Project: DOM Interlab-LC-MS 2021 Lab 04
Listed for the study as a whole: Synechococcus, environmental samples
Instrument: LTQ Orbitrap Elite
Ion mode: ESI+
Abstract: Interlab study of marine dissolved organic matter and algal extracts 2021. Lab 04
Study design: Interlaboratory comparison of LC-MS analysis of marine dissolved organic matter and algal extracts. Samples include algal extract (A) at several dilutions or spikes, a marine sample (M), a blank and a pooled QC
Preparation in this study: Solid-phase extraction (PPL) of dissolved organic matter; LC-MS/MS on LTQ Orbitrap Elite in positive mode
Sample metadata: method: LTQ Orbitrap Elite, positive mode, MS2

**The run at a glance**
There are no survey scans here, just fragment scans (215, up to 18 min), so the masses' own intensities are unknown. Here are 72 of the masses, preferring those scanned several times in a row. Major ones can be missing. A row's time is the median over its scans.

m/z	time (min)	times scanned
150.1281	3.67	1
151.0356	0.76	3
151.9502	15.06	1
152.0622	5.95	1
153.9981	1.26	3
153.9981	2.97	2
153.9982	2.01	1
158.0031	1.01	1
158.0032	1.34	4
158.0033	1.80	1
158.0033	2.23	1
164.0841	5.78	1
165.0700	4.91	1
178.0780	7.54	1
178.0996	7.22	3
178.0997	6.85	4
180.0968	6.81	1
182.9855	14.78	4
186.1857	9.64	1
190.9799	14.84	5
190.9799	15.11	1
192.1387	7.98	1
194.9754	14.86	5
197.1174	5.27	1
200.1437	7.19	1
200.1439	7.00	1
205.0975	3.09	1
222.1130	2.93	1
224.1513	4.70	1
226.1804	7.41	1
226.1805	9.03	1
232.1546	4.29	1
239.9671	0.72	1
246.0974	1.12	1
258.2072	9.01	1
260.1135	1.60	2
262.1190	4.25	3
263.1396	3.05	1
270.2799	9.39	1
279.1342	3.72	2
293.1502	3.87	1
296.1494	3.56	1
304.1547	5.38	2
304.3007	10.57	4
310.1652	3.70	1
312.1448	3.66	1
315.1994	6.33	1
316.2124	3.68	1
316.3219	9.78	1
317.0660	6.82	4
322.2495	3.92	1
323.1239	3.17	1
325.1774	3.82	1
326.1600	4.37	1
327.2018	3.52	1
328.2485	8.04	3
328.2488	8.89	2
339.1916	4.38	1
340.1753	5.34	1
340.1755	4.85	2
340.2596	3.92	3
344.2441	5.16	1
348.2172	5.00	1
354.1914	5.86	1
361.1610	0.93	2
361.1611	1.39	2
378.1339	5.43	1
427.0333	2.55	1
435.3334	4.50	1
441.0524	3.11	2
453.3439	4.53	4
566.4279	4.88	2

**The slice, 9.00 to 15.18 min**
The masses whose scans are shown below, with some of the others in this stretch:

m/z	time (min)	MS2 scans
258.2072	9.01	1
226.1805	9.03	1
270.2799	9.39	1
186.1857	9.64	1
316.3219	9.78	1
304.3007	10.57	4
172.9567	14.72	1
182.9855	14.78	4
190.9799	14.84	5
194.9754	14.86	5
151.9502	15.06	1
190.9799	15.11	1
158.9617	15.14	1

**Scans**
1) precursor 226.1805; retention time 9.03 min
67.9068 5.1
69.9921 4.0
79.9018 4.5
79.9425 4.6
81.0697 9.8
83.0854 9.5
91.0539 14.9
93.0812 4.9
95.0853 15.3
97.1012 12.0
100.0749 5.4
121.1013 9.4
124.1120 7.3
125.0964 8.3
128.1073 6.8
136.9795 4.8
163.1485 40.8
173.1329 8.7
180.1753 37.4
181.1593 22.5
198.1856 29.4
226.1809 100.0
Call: The ion is C13H24NO2+. A better scan would help confirm this.
Peak formulas, by exact mass: 226.1809 precursor | 198.1856 C12H24NO+ (CO lost) | 181.1593 C12H21O+ (CH3NO lost) | 180.1753 C12H22N+ (CH2O2 lost) | 173.1329 C13H17+ (2 H2O + NH3 lost) | 163.1485 C12H19+ (CH5NO2 lost) | 128.1073 C7H14NO+ (C6H10O lost) | 125.0964 C8H13O+ | 124.1120 C8H14N+ | 121.1013 C9H13+ | 97.1012 C7H13+ | 95.0853 C7H11+ | 91.0539 C7H7+ | 83.0854 C6H11+ | 81.0697 C6H9+ | 69.9921 C2NO2+
Ranked candidates: 13-amino-13-oxotridecanoic acid, NC(=O)CCCCCCCCCCCC(=O)O as [M+H-H2O]+ (in silico), p=0.09 | azacyclotetradecane-2,14-dione, O=C1CCCCCCCCCCCC(=O)N1 as [M+H]+, p=0.06 | something else, p=0.85

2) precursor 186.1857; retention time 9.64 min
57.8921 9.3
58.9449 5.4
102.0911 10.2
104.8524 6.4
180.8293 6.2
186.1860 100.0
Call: Ion C11H24NO+, likely [M+H]+ of C11H23NO; structure open.

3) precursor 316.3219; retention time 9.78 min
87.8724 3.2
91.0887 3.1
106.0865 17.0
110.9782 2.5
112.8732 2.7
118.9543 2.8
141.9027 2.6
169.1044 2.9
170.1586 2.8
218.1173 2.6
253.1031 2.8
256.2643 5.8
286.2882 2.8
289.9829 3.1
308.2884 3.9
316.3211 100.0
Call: Tentative composition C19H42NO2+.

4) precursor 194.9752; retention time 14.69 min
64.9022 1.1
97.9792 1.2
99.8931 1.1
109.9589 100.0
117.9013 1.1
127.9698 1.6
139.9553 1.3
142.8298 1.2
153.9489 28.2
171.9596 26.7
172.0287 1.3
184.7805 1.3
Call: Reads as inorganic or metal-containing ion.

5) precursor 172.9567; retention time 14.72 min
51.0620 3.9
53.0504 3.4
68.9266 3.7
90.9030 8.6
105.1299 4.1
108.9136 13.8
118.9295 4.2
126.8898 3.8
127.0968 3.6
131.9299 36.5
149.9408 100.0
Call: Reads as inorganic or metal-containing ion.

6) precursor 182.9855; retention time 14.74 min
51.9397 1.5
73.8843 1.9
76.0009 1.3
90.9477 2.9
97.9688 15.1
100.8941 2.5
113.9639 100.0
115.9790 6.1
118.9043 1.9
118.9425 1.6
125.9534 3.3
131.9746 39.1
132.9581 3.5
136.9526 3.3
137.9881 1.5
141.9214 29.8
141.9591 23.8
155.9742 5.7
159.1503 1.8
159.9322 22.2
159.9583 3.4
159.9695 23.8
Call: Reads as inorganic or metal-containing ion.

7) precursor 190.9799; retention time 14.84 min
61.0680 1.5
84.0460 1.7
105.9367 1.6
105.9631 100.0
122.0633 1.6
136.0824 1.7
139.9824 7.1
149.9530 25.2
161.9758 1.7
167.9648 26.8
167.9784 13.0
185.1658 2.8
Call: Reads as inorganic or metal-containing ion.

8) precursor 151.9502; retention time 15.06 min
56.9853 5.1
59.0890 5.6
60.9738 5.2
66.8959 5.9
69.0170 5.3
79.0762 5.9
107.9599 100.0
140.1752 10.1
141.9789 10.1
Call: Reads as inorganic or metal-containing ion.

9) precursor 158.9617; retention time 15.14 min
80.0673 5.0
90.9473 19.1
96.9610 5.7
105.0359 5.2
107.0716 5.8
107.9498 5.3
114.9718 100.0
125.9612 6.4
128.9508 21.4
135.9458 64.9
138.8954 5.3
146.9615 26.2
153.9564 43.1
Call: Reads as salt cluster ion.

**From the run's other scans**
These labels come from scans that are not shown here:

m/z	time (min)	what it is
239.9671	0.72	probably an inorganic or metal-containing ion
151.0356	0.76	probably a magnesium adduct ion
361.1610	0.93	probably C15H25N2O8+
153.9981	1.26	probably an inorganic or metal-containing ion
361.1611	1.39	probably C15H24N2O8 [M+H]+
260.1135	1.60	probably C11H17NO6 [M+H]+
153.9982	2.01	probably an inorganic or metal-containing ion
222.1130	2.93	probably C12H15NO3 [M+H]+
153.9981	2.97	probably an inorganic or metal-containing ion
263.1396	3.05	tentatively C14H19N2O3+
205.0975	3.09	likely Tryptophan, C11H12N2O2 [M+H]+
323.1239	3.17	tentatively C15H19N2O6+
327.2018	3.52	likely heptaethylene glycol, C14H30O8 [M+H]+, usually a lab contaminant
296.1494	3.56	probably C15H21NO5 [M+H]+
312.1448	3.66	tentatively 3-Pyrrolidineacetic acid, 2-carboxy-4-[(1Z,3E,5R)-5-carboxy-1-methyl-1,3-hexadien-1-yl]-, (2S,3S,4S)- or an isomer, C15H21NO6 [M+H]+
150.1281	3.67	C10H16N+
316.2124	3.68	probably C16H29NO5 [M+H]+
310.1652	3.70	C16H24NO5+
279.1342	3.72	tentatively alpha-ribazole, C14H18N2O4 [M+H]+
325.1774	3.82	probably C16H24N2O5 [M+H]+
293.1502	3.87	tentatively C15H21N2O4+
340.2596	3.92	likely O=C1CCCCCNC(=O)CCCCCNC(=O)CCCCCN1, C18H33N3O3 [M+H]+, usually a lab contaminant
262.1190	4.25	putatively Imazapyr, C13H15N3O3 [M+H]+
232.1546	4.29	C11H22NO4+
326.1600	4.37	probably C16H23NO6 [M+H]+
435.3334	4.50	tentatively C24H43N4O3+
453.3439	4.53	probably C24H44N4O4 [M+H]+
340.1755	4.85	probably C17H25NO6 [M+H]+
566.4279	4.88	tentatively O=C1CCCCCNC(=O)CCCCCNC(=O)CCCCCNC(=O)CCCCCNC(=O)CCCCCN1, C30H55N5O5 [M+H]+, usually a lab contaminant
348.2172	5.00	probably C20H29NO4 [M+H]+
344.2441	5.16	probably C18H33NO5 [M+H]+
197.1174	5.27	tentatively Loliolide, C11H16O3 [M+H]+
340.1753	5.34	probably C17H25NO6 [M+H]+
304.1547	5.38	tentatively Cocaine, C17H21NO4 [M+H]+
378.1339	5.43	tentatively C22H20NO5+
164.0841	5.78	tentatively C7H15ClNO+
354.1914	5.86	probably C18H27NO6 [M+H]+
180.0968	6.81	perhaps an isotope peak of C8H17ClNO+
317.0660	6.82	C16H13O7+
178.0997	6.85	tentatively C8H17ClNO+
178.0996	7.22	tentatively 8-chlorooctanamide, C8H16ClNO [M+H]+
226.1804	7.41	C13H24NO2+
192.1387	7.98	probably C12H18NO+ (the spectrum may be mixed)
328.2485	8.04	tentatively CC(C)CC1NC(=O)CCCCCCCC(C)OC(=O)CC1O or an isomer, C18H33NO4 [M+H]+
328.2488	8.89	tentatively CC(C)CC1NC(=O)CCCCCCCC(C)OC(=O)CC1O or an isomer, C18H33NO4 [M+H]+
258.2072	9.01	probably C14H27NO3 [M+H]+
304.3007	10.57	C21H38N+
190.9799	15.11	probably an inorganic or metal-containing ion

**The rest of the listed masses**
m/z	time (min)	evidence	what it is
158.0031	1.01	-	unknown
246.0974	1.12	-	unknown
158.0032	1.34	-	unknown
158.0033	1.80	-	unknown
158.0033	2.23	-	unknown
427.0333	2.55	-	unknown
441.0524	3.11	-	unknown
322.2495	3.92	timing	probably [M+H-H2O]+ of the molecule that gives 340.2596 (likely O=C1CCCCCNC(=O)CCCCCNC(=O)CCCCCN1), usually a lab contaminant
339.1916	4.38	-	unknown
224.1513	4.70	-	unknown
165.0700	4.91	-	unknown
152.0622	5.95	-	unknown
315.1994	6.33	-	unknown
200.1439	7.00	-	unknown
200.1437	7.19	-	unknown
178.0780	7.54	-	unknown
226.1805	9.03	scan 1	probably C13H24NO2+
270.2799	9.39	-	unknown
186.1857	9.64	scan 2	probably C11H23NO [M+H]+
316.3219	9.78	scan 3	tentatively C19H42NO2+
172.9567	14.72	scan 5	probably an inorganic or metal-containing ion
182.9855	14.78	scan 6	probably an inorganic or metal-containing ion
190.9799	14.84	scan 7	probably an inorganic or metal-containing ion
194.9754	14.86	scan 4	probably an inorganic or metal-containing ion
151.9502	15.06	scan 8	probably an inorganic or metal-containing ion
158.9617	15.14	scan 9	probably a salt cluster ion

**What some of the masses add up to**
- At 3.92 min, 2 masses probably come from one molecule, likely O=C1CCCCCNC(=O)CCCCCNC(=O)CCCCCN1 (C18H33N3O3), usually a lab contaminant: 340.2596 [M+H]+ and 322.2495 [M+H-H2O]+.